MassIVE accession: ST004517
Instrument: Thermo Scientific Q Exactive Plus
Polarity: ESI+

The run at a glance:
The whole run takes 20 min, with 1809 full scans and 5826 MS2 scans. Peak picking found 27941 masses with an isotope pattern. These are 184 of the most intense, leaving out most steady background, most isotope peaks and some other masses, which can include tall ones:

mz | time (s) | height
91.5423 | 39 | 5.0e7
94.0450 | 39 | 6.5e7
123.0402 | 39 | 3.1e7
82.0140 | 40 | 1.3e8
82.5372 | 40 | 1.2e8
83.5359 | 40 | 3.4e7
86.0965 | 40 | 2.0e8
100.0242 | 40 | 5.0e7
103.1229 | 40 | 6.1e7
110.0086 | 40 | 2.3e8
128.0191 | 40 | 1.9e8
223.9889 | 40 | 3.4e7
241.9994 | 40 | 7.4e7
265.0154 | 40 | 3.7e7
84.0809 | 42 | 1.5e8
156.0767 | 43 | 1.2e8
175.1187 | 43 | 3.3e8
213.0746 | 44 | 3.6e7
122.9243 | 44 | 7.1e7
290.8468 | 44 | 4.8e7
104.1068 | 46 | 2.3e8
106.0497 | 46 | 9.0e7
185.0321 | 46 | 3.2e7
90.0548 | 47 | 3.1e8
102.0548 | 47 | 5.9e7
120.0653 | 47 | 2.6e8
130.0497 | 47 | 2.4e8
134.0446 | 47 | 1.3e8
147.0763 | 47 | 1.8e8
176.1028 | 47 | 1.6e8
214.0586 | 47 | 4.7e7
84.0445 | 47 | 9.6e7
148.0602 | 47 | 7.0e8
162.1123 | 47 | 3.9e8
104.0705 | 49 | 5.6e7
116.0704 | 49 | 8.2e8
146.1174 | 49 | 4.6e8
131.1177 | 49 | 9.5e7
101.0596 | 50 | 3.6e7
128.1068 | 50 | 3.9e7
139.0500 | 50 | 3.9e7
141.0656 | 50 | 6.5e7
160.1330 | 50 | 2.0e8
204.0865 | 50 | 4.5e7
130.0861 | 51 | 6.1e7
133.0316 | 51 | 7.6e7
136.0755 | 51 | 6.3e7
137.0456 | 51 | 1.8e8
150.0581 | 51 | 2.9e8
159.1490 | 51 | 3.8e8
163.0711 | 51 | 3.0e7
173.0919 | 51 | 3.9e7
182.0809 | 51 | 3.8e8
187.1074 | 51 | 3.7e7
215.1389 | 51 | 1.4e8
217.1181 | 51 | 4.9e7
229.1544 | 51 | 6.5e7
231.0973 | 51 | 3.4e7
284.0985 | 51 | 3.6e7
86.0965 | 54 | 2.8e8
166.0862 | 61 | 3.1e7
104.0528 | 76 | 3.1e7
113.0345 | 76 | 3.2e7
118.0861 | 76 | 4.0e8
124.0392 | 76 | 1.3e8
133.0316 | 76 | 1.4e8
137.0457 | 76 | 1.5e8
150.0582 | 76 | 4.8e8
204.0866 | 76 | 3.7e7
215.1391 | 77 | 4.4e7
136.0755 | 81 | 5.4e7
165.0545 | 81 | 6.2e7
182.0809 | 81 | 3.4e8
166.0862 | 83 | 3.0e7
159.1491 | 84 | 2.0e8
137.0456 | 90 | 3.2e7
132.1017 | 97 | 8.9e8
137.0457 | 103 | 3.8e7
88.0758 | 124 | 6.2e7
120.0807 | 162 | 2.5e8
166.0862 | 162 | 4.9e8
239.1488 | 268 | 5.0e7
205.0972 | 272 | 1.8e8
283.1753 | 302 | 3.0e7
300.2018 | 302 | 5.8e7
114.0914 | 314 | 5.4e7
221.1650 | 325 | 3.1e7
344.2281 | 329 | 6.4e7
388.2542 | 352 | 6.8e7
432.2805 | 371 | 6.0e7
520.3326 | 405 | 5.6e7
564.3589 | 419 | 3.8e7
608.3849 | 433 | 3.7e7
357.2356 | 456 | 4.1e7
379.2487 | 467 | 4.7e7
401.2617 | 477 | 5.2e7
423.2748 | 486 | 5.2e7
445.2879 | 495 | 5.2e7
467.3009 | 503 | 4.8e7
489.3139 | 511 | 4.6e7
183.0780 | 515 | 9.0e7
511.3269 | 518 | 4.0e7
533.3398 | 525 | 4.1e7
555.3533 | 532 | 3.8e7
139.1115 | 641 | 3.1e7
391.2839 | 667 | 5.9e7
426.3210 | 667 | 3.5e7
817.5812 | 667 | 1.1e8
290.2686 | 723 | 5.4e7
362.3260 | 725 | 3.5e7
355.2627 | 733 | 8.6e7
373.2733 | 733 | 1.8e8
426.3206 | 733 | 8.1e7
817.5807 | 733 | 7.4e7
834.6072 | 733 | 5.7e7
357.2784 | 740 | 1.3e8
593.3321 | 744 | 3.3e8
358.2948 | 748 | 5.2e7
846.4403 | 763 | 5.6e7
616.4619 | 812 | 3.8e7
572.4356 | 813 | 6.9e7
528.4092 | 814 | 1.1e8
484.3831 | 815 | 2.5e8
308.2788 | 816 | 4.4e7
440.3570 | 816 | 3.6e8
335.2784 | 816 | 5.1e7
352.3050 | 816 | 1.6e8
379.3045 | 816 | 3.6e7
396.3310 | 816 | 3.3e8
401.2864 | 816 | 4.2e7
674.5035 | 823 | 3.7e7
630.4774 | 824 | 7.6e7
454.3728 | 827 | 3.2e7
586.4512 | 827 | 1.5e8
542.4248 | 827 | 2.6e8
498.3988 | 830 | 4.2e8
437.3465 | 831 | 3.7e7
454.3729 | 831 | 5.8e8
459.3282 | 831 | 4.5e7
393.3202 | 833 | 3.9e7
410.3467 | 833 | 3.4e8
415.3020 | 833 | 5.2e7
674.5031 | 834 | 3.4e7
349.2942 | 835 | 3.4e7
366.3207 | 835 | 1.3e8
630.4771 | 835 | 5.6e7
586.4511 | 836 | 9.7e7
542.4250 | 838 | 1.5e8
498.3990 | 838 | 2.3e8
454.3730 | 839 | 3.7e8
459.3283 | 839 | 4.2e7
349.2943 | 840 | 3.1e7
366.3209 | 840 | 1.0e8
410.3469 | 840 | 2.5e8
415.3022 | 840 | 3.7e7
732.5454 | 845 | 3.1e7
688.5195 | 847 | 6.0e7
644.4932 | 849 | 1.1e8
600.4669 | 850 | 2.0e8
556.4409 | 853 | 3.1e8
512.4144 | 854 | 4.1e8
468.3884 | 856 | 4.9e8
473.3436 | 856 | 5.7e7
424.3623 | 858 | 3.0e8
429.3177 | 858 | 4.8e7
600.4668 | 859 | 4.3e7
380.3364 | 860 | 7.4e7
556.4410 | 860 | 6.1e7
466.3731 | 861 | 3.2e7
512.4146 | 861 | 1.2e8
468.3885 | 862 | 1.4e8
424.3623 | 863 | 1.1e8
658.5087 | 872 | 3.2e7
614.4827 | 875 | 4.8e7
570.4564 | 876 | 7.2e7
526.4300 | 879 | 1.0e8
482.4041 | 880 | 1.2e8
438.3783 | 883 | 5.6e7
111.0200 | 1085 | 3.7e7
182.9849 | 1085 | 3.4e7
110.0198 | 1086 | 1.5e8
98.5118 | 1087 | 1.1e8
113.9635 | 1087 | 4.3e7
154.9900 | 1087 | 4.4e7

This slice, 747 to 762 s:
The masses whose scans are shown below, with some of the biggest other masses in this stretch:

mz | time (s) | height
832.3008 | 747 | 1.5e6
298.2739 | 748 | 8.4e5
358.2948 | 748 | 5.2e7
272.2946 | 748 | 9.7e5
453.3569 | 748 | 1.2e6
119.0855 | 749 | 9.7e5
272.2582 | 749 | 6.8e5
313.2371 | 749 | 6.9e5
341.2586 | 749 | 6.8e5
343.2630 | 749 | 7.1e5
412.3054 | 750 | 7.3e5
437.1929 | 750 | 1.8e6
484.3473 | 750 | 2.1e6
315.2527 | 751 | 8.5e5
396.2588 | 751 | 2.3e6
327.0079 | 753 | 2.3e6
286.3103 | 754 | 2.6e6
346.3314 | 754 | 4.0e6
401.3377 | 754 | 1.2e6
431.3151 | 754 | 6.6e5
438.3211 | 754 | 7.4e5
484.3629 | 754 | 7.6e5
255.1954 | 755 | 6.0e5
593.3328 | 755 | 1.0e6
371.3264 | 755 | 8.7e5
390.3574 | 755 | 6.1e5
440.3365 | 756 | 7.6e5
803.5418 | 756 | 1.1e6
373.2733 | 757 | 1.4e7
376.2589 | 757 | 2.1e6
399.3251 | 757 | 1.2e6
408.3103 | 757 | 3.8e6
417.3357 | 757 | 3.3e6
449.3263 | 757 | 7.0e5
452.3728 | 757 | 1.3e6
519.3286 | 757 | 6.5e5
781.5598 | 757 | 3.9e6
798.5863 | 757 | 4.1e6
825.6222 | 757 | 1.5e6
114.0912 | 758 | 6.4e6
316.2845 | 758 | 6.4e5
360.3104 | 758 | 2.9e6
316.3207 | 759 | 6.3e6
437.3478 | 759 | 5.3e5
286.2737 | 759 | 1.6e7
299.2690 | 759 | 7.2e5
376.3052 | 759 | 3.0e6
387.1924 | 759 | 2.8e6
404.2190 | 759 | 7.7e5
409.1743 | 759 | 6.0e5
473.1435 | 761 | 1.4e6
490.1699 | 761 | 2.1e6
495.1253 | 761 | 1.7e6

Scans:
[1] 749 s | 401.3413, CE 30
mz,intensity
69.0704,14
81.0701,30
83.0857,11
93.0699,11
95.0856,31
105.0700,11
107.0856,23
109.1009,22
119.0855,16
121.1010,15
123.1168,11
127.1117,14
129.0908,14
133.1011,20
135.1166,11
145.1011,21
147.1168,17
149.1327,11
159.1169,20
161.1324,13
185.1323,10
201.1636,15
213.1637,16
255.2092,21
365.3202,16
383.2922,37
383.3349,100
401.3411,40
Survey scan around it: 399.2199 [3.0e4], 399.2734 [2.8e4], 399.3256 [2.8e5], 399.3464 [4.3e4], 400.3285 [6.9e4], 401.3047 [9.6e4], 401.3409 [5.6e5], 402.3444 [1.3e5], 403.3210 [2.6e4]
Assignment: Composition C27H45O2+; not identified further. Class: Steroids and steroid derivatives.
Peak assignments:
69.0704 C5H9+
81.0701 C6H9+
83.0857 C6H11+
93.0699 C7H9+
95.0856 C7H11+
105.0700 C8H9+
107.0856 C8H11+
109.1009 C8H13+
119.0855 C9H11+
121.1010 C9H13+
123.1168 C9H15+
127.1117 C8H15O+
129.0908 C7H13O2+
135.1166 C10H15+
145.1011 C11H13+
147.1168 C11H15+
149.1327 C11H17+
159.1169 C12H15+
161.1324 C12H17+
185.1323 C14H17+
201.1636 C15H21+
213.1637 C16H21+
365.3202 C27H41+ (loss of 2 H2O)
401.3411 C27H45O2+ (precursor)
Structure candidates for C27H44O2 [M+H]+, most likely first:
cholesta-5,7-dien-3beta,25-diol, CC(CCCC(C)(C)O)C1CCC2C3=CC=C4CC(O)CCC4(C)C3CCC21C 0.07
25-epoxycholesterol, CC(CCC1OC1(C)C)C1CCC2C3CC=C4CC(O)CCC4(C)C3CCC12C 0.05
cholesta-5,7-dien-3beta,24S-diol, CC(C)C(O)CCC(C)C1CCC2C3=CC=C4CC(O)CCC4(C)C3CCC21C 0.05
cholesta-5,24Z-dien-3beta,27-diol, CC(=CCCC(C)C1CCC2C3CC=C4CC(O)CCC4(C)C3CCC12C)CO 0.04
none of these 0.79

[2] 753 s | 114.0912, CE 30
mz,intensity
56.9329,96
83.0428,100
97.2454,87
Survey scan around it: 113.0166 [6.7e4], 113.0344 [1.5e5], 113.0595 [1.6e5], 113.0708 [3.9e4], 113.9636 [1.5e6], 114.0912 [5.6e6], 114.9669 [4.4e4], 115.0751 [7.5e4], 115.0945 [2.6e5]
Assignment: Best ion formula, uncertain: C6H12NO+. This scan alone may not settle the call. Some main peaks are unassigned, so the spectrum may be mixed.

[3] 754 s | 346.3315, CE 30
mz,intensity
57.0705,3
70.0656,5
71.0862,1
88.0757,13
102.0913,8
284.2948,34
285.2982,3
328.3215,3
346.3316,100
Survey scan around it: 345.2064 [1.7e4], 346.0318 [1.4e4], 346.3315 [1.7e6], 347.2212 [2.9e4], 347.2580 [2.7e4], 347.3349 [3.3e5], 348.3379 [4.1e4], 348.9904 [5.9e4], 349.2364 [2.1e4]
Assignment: Tentatively 2-[2-(2-hydroxyethoxy)ethyl-tetradecylamino]ethanol, CCCCCCCCCCCCCCN(CCO)CCOCCO or a related isomer (C20H43NO3, [M+H]+).
Peak assignments:
57.0705 C4H9+
70.0656 C4H8N+
71.0862 C5H11+
88.0757 C4H10NO+
102.0913 C5H12NO+
284.2948 C18H38NO+ (loss of C2H6O2)
328.3215 C20H42NO2+ (loss of H2O)
346.3316 C20H44NO3+ (precursor)

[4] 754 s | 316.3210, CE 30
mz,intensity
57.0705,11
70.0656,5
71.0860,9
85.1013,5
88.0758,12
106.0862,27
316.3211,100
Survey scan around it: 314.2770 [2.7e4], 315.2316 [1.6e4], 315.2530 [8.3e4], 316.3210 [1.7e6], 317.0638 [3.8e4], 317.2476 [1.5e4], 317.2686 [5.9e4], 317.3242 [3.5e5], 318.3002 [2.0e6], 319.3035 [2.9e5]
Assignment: Composition C19H42NO2+; not identified further.
Peak assignments:
57.0705 C4H9+
71.0860 C5H11+
85.1013 C6H13+
316.3211 C19H42NO2+ (precursor)

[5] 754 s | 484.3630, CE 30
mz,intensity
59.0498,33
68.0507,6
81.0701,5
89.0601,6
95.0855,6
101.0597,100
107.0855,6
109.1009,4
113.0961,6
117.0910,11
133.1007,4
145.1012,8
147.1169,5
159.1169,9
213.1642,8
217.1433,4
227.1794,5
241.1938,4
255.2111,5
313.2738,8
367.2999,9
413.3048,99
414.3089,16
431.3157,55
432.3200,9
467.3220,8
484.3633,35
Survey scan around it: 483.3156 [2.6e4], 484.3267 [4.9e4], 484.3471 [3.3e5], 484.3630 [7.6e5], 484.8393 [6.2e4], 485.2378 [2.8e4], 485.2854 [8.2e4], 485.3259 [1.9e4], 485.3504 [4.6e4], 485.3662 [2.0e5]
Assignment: C27H50NO6+; most likely C27H46O6 as [M+NH4]+. No structure assigned. Class: Steroids and steroid derivatives.
Peak assignments:
59.0498 C3H7O+
81.0701 C6H9+
95.0855 C7H11+
101.0597 C5H9O2+
107.0855 C8H11+
109.1009 C8H13+
113.0961 C7H13O+
117.0910 C6H13O2+
145.1012 C11H13+
147.1169 C11H15+
159.1169 C12H15+
213.1642 C16H21+
217.1433 C11H21O4+
227.1794 C17H23+
255.2111 C19H27+
313.2738 C19H37O3+
367.2999 C26H39O+
413.3048 C27H41O3+
431.3157 C27H43O4+ (loss of 2 H2O + NH3)
484.3633 C27H50NO6+ (precursor)
Structure candidates for C27H46O6 [M+NH4]+, most likely first:
CC(CCC(O)C(C)C(=O)O)C1CCC2C3C(O)CC4CC(O)CCC4(C)C3CC(O)C12C 0.13
CC(CCCC(C)(O)C(=O)O)C1CCC2C3C(O)CC4CC(O)CCC4(C)C3CC(O)C12C 0.11
CC(CCC(O)C(C)C(=O)O)C1C(O)CC2C3C(O)CC4CC(O)CCC4(C)C3CCC21C 0.03
none of these 0.73

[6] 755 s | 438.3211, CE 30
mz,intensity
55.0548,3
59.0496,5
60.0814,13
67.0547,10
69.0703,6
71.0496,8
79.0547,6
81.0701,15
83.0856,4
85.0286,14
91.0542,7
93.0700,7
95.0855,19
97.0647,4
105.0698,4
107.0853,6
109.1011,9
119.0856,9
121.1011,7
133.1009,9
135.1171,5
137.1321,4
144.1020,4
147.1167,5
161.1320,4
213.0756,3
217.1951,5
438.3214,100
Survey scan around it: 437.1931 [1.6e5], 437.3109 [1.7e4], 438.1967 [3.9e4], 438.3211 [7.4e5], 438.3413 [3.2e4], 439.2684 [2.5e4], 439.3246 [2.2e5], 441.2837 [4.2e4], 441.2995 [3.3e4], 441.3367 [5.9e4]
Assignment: CAR 18:3;O, C25H43NO5, [M+H]+; acylcarnitine by its class-specific fragments.
Peak assignments:
55.0548 C4H7+
59.0496 C3H7O+
60.0814 C3H10N+
67.0547 C5H7+
69.0703 C5H9+
71.0496 C4H7O+
79.0547 C6H7+
81.0701 C6H9+
83.0856 C6H11+
85.0286 C4H5O2+
91.0542 C7H7+
93.0700 C7H9+
95.0855 C7H11+
97.0647 C6H9O+
105.0698 C8H9+
107.0853 C8H11+
109.1011 C8H13+
119.0856 C9H11+
121.1011 C9H13+
135.1171 C10H15+
137.1321 C10H17+
144.1020 C7H14NO2+
147.1167 C11H15+
161.1320 C12H17+
213.0756 C10H13O5+
217.1951 C16H25+
438.3214 C25H44NO5+ (precursor)

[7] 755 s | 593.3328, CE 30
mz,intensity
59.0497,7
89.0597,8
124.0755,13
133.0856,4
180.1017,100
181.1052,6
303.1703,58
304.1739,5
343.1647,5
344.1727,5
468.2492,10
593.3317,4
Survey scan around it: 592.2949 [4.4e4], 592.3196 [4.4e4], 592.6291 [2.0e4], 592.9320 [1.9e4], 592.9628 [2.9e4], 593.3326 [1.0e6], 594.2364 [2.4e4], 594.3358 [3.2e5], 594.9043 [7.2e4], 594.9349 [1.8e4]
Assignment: Tentatively Urobilinogen, CCC1=C(C)C(Cc2[nH]c(Cc3[nH]c(CC4NC(=O)C(C)=C4CC)c(C)c3CCC(=O)O)c(CCC(=O)O)c2C)NC1=O (C33H44N4O6, [M+H]+). Class: Tetrapyrroles and derivatives.
Peak assignments:
59.0497 C3H7O+
124.0755 C7H10NO+
180.1017 C10H14NO2+
303.1703 C17H23N2O3+
343.1647 C19H23N2O4+
468.2492 C26H34N3O5+
593.3317 C33H45N4O6+ (precursor)
Structure candidates for C33H44N4O6 [M+H]+, most likely first:
Urobilinogen, CCC1=C(C)C(Cc2[nH]c(Cc3[nH]c(CC4NC(=O)C(C)=C4CC)c(C)c3CCC(=O)O)c(CCC(=O)O)c2C)NC1=O 0.68
CCC1=C(C)C(Cc2[nH]c(Cc3[nH]c(CC4NC(=O)C(CC)=C4C)c(C)c3CCC(=O)O)c(CCC(=O)O)c2C)NC1=O 0.06
none of these 0.26

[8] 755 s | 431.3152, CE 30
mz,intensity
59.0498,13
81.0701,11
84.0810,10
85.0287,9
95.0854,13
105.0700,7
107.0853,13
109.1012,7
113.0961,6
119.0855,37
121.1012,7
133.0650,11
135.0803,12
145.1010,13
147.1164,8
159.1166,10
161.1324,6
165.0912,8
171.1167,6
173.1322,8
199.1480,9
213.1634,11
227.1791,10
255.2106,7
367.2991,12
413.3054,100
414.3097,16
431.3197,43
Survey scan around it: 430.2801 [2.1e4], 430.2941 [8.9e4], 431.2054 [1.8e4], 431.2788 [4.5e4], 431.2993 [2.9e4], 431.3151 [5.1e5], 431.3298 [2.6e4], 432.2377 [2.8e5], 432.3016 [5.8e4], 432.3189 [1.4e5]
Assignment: Elutes with scan 5, and the two masses fit one molecule, C27H46O6, as [M+NH4]+ there and [M+H-2H2O]+ here. So this ion is probably C27H43O4+.
Peak assignments:
59.0498 C3H7O+
81.0701 C6H9+
85.0287 C4H5O2+
95.0854 C7H11+
105.0700 C8H9+
107.0853 C8H11+
109.1012 C8H13+
113.0961 C7H13O+
119.0855 C9H11+
121.1012 C9H13+
133.0650 C9H9O+
135.0803 C9H11O+
145.1010 C11H13+
147.1164 C11H15+
159.1166 C12H15+
161.1324 C12H17+
165.0912 C10H13O2+
171.1167 C13H15+
173.1322 C13H17+
199.1480 C15H19+
213.1634 C16H21+
227.1791 C17H23+
255.2106 C19H27+
367.2991 C26H39O+ (loss of CH2O2 + H2O)
413.3054 C27H41O3+ (loss of H2O)
431.3197 C27H43O4+ (precursor)

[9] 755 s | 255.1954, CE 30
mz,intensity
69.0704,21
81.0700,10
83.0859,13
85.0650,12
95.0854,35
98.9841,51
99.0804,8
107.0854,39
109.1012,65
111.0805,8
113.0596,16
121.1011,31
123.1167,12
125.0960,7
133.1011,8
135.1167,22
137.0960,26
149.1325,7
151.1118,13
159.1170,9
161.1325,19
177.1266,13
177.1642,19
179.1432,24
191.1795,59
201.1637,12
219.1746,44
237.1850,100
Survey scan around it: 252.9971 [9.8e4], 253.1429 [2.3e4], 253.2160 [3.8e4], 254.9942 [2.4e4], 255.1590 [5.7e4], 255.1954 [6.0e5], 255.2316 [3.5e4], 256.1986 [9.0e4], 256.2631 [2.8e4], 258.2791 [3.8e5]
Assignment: Composition C15H27O3+; not identified further.
Peak assignments:
69.0704 C5H9+
81.0700 C6H9+
83.0859 C6H11+
85.0650 C5H9O+
95.0854 C7H11+
99.0804 C6H11O+
107.0854 C8H11+
109.1012 C8H13+
111.0805 C7H11O+
113.0596 C6H9O2+
121.1011 C9H13+
123.1167 C9H15+
125.0960 C8H13O+
135.1167 C10H15+
137.0960 C9H13O+
149.1325 C11H17+
151.1118 C10H15O+
159.1170 C12H15+
161.1325 C12H17+
177.1266 C12H17O+
177.1642 C13H21+ (loss of C2H6O3)
179.1432 C12H19O+ (loss of C3H8O2)
191.1795 C14H23+ (loss of CH2O2 + H2O)
201.1637 C15H21+ (loss of 3 H2O)
219.1746 C15H23O+ (loss of 2 H2O)
237.1850 C15H25O2+ (loss of H2O)

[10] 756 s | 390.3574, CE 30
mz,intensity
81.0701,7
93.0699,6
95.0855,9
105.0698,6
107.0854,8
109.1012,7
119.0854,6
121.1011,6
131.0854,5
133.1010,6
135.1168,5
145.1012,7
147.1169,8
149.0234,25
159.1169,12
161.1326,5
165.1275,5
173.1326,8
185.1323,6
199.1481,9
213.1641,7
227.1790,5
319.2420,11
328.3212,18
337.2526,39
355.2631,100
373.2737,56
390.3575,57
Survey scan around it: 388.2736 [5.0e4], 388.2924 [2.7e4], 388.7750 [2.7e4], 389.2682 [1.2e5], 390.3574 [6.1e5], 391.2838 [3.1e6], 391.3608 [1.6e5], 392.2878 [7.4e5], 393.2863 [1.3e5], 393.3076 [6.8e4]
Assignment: Composition C22H48NO4+; not identified further. This scan alone may not settle the call. Some main peaks are unassigned, so the spectrum may be mixed.

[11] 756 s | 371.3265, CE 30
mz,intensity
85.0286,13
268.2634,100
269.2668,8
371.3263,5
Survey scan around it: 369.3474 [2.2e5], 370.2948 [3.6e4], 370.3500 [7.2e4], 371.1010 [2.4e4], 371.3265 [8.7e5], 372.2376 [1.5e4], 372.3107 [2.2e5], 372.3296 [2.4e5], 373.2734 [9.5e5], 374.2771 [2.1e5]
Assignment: Level 3: C21H43N2O3 | [M]+ | Myristamidopropyl betaine or isomer | CCCCCCCCCCCCCC(=O)NCCC[N+](C)(C)CC(=O)O Chain, branch and double-bond positions are not determined.
Peak assignments:
268.2634 C17H34NO+
371.3263 C21H43N2O3+ (precursor)

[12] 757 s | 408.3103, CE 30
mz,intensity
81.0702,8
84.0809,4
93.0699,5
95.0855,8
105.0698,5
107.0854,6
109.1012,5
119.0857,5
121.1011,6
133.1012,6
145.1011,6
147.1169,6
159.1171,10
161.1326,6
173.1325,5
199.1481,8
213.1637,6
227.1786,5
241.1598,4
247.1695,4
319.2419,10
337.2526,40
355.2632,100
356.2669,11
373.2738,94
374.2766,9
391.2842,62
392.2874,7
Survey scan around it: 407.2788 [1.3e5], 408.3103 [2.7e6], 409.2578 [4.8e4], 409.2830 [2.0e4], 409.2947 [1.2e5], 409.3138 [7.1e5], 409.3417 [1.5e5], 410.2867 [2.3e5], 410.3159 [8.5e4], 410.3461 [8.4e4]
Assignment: Composition C24H42NO4+; not identified further. Class: Steroids and steroid derivatives.
Peak assignments:
81.0702 C6H9+
93.0699 C7H9+
95.0855 C7H11+
105.0698 C8H9+
107.0854 C8H11+
109.1012 C8H13+
119.0857 C9H11+
121.1011 C9H13+
145.1011 C11H13+
147.1169 C11H15+
159.1171 C12H15+
161.1326 C12H17+
173.1325 C13H17+
199.1481 C15H19+
213.1637 C16H21+
247.1695 C16H23O2+
319.2419 C24H31+
337.2526 C24H33O+
355.2632 C24H35O2+ (loss of 2 H2O + NH3)
373.2738 C24H37O3+ (loss of H2O + NH3)
391.2842 C24H39O4+ (loss of NH3)

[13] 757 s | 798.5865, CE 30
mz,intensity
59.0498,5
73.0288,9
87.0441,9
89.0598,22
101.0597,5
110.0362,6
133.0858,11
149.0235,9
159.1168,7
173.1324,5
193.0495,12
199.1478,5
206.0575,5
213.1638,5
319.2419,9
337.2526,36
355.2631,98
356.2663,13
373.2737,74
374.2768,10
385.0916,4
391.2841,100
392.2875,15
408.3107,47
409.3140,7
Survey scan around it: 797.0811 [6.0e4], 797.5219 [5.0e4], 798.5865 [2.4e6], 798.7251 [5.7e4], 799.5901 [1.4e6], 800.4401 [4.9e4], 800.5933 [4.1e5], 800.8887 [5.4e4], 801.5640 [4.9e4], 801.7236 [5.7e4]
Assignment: Comes out with scan 12, and the two masses fit one molecule, C24H38O4, as [M+NH4]+ there and [2M+NH4]+ here. Tentatively 7alpha-hydroxy-3-oxo-5beta-cholan-24-oate, CC(CCC(=O)O)C1CCC2C3C(O)CC4CC(=O)CCC4(C)C3CCC12C or a related isomer (C24H38O4, [2M+NH4]+). Class: Steroids and steroid derivatives. This ion alone may not settle the call.
Peak assignments:
59.0498 C3H7O+
73.0288 C3H5O2+
87.0441 C4H7O2+
101.0597 C5H9O2+
149.0235 C8H5O3+
159.1168 C12H15+
173.1324 C13H17+
193.0495 C10H9O4+
199.1478 C15H19+
213.1638 C16H21+
319.2419 C24H31+
337.2526 C24H33O+
355.2631 C24H35O2+
373.2737 C24H37O3+
391.2841 C24H39O4+
408.3107 C24H42NO4+

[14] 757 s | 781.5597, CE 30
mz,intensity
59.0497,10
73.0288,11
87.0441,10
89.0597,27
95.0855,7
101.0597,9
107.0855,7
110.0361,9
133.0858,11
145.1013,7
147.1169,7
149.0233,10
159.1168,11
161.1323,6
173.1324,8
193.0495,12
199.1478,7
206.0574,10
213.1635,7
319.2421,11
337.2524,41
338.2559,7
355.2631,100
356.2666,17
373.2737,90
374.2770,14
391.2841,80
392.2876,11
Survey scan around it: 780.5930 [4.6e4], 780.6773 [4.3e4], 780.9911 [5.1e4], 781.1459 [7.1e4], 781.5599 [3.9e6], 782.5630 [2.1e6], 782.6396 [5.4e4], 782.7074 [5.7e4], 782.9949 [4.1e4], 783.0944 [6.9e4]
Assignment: Comes out with scan 13, and together they fit one molecule, C24H38O4, as [2M+NH4]+ there and [2M+H]+ here. The ion is then C48H77O8+.
Peak assignments:
59.0497 C3H7O+
73.0288 C3H5O2+
87.0441 C4H7O2+
95.0855 C7H11+
101.0597 C5H9O2+
107.0855 C8H11+
145.1013 C11H13+
147.1169 C11H15+
149.0233 C8H5O3+
159.1168 C12H15+
161.1323 C12H17+
173.1324 C13H17+
193.0495 C10H9O4+
199.1478 C15H19+
206.0574 C11H10O4+•
213.1635 C16H21+
319.2421 C24H31+
337.2524 C24H33O+
355.2631 C24H35O2+
373.2737 C24H37O3+
391.2841 C24H39O4+

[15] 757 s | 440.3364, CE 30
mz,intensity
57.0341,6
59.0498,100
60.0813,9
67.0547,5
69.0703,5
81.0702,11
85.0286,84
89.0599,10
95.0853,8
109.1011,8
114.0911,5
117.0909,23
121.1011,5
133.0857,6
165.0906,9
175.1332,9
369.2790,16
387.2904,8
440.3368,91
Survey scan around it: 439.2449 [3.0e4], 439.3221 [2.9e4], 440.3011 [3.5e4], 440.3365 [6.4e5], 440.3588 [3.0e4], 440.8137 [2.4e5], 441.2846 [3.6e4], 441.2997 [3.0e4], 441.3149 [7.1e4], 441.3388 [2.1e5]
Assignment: acylcarnitine; CAR 18:2;O; C25H45NO5; [M+H]+.
Peak assignments:
57.0341 C3H5O+
59.0498 C3H7O+
60.0813 C3H10N+
67.0547 C5H7+
69.0703 C5H9+
81.0702 C6H9+
85.0286 C4H5O2+
95.0853 C7H11+
109.1011 C8H13+
114.0911 C6H12NO+
117.0909 C6H13O2+
121.1011 C9H13+
165.0906 C10H13O2+
175.1332 C9H19O3+
369.2790 C25H37O2+
387.2904 C25H39O3+ (loss of 2 H2O + NH3)
440.3368 C25H46NO5+ (precursor)

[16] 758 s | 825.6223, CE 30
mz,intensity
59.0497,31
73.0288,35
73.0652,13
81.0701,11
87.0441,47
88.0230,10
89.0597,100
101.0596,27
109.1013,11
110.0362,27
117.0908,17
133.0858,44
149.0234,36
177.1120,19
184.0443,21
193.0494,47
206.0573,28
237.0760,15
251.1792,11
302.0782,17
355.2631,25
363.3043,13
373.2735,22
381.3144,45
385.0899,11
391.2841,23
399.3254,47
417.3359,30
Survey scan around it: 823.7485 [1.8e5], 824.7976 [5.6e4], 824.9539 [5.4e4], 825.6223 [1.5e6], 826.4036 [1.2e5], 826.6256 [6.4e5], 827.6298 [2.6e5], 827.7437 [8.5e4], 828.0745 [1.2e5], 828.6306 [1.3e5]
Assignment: Fragments with one fitting formula: 117.0908 C6H13O2+, 109.1013 C8H13+, 101.0596 C5H9O2+, 89.0597 C4H9O2+, 87.0441 C4H7O2+, 81.0701 C6H9+, 73.0652 C4H9O+, 73.0288 C3H5O2+, 59.0497 C3H7O+. Possible markers: 89.0597 (polyethylene glycol unit). No formula scored well. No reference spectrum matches.

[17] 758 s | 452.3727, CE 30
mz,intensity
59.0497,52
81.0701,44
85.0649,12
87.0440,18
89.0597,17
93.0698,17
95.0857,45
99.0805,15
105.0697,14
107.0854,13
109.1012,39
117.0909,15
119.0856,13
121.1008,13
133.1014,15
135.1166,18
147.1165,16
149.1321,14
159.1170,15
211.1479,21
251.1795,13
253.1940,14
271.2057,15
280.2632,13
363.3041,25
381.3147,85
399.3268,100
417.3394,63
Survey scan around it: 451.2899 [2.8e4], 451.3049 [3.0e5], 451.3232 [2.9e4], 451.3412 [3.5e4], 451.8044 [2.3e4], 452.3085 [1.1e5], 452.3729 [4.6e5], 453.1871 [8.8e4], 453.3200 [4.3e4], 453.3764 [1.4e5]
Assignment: Best ion formula, uncertain: C27H50NO4+. Class: Steroids and steroid derivatives.
Peak assignments:
59.0497 C3H7O+
81.0701 C6H9+
85.0649 C5H9O+
87.0440 C4H7O2+
93.0698 C7H9+
95.0857 C7H11+
99.0805 C6H11O+
105.0697 C8H9+
107.0854 C8H11+
109.1012 C8H13+
117.0909 C6H13O2+
119.0856 C9H11+
121.1008 C9H13+
135.1166 C10H15+
147.1165 C11H15+
149.1321 C11H17+
159.1170 C12H15+
211.1479 C16H19+
280.2632 C18H34NO+
363.3041 C27H39+
381.3147 C27H41O+
399.3268 C27H43O2+ (loss of 2 H2O + NH3)

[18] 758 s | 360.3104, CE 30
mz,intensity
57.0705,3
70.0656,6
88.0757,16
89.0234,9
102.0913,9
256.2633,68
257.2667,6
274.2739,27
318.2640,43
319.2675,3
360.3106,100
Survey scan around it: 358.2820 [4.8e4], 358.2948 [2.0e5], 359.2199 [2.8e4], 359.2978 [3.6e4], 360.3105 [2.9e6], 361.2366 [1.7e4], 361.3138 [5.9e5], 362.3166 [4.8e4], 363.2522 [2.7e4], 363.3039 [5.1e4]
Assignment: Best ion formula, uncertain: C20H42NO4+. This ion alone may not settle the call.
Peak assignments:
57.0705 C4H9+
70.0656 C4H8N+
88.0757 C4H10NO+
89.0234 C3H5O3+
102.0913 C5H12NO+
256.2633 C16H34NO+
274.2739 C16H36NO2+ (loss of C4H6O2)
318.2640 C17H36NO4+ (loss of C3H6)
360.3106 C20H42NO4+ (precursor)

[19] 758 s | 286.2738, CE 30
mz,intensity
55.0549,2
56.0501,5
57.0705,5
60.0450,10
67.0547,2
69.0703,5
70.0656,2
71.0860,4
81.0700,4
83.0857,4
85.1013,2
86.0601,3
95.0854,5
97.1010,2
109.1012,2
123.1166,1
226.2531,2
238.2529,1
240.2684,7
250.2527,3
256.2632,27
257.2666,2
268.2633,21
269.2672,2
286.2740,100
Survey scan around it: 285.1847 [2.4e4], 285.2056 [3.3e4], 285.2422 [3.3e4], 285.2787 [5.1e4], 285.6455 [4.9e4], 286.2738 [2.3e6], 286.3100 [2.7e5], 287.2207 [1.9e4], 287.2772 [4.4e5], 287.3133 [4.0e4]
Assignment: Composition C17H36NO2+; not identified further. Class: Organooxygen compounds.
Peak assignments:
55.0549 C4H7+
56.0501 C3H6N+
57.0705 C4H9+
60.0450 C2H6NO+
67.0547 C5H7+
69.0703 C5H9+
70.0656 C4H8N+
71.0860 C5H11+
81.0700 C6H9+
83.0857 C6H11+
85.1013 C6H13+
86.0601 C4H8NO+
95.0854 C7H11+
97.1010 C7H13+
109.1012 C8H13+
123.1166 C9H15+
226.2531 C15H32N+ (loss of C2H4O2)
238.2529 C16H32N+ (loss of CH4O2)
240.2684 C16H34N+ (loss of CH2O2)
250.2527 C17H32N+ (loss of 2 H2O)
256.2632 C16H34NO+ (loss of CH2O)
268.2633 C17H34NO+ (loss of H2O)
286.2740 C17H36NO2+ (precursor)

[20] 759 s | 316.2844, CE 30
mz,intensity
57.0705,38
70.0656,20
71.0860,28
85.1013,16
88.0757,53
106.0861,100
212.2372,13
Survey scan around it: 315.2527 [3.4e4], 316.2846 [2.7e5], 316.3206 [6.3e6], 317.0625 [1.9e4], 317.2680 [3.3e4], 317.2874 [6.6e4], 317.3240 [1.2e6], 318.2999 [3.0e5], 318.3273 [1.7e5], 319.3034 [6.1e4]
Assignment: Composition C18H38NO3+; not identified further.
Peak assignments:
57.0705 C4H9+
70.0656 C4H8N+
71.0860 C5H11+
85.1013 C6H13+
88.0757 C4H10NO+
106.0861 C4H12NO2+
212.2372 C14H30N+
Structure candidates for C18H37NO3 [M+H]+, most likely first:
N,N-bis(2-hydroxyethyl)tetradecanamide, CCCCCCCCCCCCCC(=O)N(CCO)CCO 0.25
none of these 0.75

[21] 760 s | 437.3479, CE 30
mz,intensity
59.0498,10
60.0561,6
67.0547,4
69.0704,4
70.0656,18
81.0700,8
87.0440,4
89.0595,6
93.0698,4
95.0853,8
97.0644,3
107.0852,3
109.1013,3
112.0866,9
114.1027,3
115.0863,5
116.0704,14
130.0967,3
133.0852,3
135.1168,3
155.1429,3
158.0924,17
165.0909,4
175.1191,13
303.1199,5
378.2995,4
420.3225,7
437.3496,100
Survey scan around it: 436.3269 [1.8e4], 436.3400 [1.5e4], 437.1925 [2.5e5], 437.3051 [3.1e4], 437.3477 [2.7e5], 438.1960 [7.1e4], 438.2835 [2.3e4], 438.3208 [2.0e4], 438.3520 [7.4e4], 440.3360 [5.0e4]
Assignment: C24H45N4O3+; most likely C24H44N4O3 as [M+H]+. No structure assigned. Class: Carboxylic acids and derivatives.
Peak assignments:
59.0498 C3H7O+
67.0547 C5H7+
69.0704 C5H9+
70.0656 C4H8N+
81.0700 C6H9+
87.0440 C4H7O2+
93.0698 C7H9+
95.0853 C7H11+
97.0644 C6H9O+
107.0852 C8H11+
109.1013 C8H13+
112.0866 C5H10N3+
114.1027 C5H12N3+
115.0863 C5H11N2O+
116.0704 C5H10NO2+
130.0967 C5H12N3O+
135.1168 C10H15+
155.1429 C10H19O+
158.0924 C6H12N3O2+
165.0909 C10H13O2+
175.1191 C6H15N4O2+
378.2995 C23H40NO3+ (loss of CH5N3)
420.3225 C24H42N3O3+ (loss of NH3)
437.3496 C24H45N4O3+ (precursor)

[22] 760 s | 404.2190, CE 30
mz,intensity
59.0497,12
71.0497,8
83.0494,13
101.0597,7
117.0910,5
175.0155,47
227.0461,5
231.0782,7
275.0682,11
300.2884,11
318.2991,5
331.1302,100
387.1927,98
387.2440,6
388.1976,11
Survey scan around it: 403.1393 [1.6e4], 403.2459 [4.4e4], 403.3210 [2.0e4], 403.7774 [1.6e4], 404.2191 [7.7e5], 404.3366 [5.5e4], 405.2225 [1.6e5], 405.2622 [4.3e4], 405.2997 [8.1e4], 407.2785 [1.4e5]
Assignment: Reads as metal adduct ion.

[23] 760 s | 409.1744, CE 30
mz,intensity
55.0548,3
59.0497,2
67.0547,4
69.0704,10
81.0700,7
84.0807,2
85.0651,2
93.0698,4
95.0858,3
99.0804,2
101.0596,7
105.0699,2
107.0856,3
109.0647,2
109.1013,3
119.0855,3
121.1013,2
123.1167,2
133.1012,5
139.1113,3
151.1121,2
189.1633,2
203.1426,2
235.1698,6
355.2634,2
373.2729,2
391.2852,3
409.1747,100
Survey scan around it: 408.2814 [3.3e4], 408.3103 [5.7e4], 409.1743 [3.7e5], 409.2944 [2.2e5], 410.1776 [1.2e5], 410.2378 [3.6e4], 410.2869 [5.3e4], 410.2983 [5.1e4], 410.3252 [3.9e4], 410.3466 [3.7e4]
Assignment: Best ion formula, uncertain: C21H26N2NaO5+. This ion alone may not settle the call.
Peak assignments:
55.0548 C4H7+
59.0497 C3H7O+
67.0547 C5H7+
69.0704 C5H9+
81.0700 C6H9+
84.0807 C5H10N+
85.0651 C5H9O+
93.0698 C7H9+
95.0858 C7H11+
99.0804 C6H11O+
101.0596 C5H9O2+
105.0699 C8H9+
107.0856 C8H11+
109.0647 C7H9O+
109.1013 C8H13+
119.0855 C9H11+
121.1013 C9H13+
123.1167 C9H15+
139.1113 C9H15O+
151.1121 C10H15O+
189.1633 C14H21+
203.1426 C14H19O+
235.1698 C15H23O2+
409.1747 C21H26N2NaO5+ (precursor)

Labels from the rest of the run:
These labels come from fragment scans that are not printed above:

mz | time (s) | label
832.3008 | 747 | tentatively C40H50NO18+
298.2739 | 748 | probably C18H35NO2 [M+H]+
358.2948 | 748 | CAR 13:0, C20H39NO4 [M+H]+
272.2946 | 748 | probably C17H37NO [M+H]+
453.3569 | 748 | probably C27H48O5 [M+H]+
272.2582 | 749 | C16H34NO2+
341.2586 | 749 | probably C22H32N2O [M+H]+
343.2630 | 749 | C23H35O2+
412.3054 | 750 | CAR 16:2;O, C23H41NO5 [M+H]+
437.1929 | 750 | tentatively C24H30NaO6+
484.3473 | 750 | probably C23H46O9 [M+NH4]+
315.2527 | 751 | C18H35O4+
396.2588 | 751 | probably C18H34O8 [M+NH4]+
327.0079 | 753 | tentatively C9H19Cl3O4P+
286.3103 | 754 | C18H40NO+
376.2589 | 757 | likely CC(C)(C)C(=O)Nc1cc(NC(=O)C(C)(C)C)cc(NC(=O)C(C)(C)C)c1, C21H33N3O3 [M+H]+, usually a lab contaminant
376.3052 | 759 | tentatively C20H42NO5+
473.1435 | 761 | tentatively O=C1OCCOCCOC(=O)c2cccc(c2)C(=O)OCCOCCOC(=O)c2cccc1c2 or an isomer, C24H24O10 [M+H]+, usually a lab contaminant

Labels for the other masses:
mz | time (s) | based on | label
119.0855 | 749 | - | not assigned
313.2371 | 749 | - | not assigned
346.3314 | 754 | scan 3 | tentatively 2-[2-(2-hydroxyethoxy)ethyl-tetradecylamino]ethanol or an isomer, C20H43NO3 [M+H]+, usually a lab contaminant
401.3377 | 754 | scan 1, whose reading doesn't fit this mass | not assigned
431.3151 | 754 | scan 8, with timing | probably [M+H-2H2O]+ of the molecule that gives 484.3629 (C27H46O6)
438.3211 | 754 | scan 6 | CAR 18:3;O, C25H43NO5 [M+H]+
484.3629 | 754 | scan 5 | probably C27H46O6 [M+NH4]+
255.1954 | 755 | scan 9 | C15H27O3+
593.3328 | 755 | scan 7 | tentatively Urobilinogen, C33H44N4O6 [M+H]+
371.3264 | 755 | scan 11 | tentatively Myristamidopropyl betaine or an isomer, C21H43N2O3 [M]+, usually a lab contaminant
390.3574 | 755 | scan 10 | probably C22H48NO4+ (the spectrum may be mixed)
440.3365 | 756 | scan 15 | CAR 18:2;O, C25H45NO5 [M+H]+
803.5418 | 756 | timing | probably [2M+Na]+ of the molecule that gives 798.5863 (tentatively 7alpha-hydroxy-3-oxo-5beta-cholan-24-oate or an isomer)
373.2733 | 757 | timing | probably [M+H-H2O]+ of the molecule that gives 798.5863 (tentatively 7alpha-hydroxy-3-oxo-5beta-cholan-24-oate or an isomer)
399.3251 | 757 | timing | probably [M+H-2H2O]+ of the molecule that gives 452.3728 (tentatively C27H46O4)
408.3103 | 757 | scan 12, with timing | probably [M+NH4]+ of the molecule that gives 798.5863 (tentatively 7alpha-hydroxy-3-oxo-5beta-cholan-24-oate or an isomer)
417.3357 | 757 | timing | probably [M+H-H2O]+ of the molecule that gives 452.3728 (tentatively C27H46O4)
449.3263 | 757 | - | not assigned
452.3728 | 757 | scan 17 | tentatively C27H50NO4+, which with 417.3357 and 399.3251 fits [M+NH4]+ of C27H46O4
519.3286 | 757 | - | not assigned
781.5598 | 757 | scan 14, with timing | probably [2M+H]+ of the molecule that gives 798.5863 (tentatively 7alpha-hydroxy-3-oxo-5beta-cholan-24-oate or an isomer)
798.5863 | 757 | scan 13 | tentatively 7alpha-hydroxy-3-oxo-5beta-cholan-24-oate or an isomer, C24H38O4 [2M+NH4]+
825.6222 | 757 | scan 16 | not assigned
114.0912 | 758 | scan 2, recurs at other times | tentatively C6H12NO+ (the spectrum may be mixed) (perhaps background, or a peak's tail)
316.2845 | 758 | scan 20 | C18H38NO3+
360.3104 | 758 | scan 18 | tentatively C20H42NO4+
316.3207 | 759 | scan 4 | C19H42NO2+
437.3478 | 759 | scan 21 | probably C24H44N4O3 [M+H]+
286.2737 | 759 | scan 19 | C17H36NO2+
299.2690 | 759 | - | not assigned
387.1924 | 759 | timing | probably [M+H]+ of the molecule that gives 409.1743 (tentatively C21H26N2O5)
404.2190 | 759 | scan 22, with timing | probably [M+NH4]+ of the molecule that gives 409.1743 (tentatively C21H26N2O5)
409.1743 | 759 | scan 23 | tentatively C21H26N2NaO5+, which with 387.1924 and 404.2190 fits [M+Na]+ of C21H26N2O5
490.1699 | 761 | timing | probably [M+NH4]+ of the molecule that gives 473.1435 (C24H24O10), usually a lab contaminant
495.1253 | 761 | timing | probably [M+Na]+ of the molecule that gives 473.1435 (C24H24O10), usually a lab contaminant

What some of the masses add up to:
- At 754 s, 2 masses probably come from one molecule, C27H46O6: 484.3629 [M+NH4]+ and 431.3151 [M+H-2H2O]+.
- At 757 s, 5 masses probably come from one molecule, tentatively 7alpha-hydroxy-3-oxo-5beta-cholan-24-oate or an isomer (C24H38O4): 798.5863 [2M+NH4]+, 408.3103 [M+NH4]+, 373.2733 [M+H-H2O]+, 781.5598 [2M+H]+ and 803.5418 [2M+Na]+.
- At 757 s, 3 masses probably come from one molecule, C27H46O4: 452.3728 [M+NH4]+, 417.3357 [M+H-H2O]+ and 399.3251 [M+H-2H2O]+.
- At 759 s, 3 masses probably come from one molecule, C21H26N2O5: 409.1743 [M+Na]+, 387.1924 [M+H]+ and 404.2190 [M+NH4]+.
- At 761 s, 3 masses probably come from one molecule, tentatively O=C1OCCOCCOC(=O)c2cccc(c2)C(=O)OCCOCCOC(=O)c2cccc1c2 or an isomer (C24H24O10), usually a lab contaminant: 473.1435 [M+H]+, 495.1253 [M+Na]+ and 490.1699 [M+NH4]+.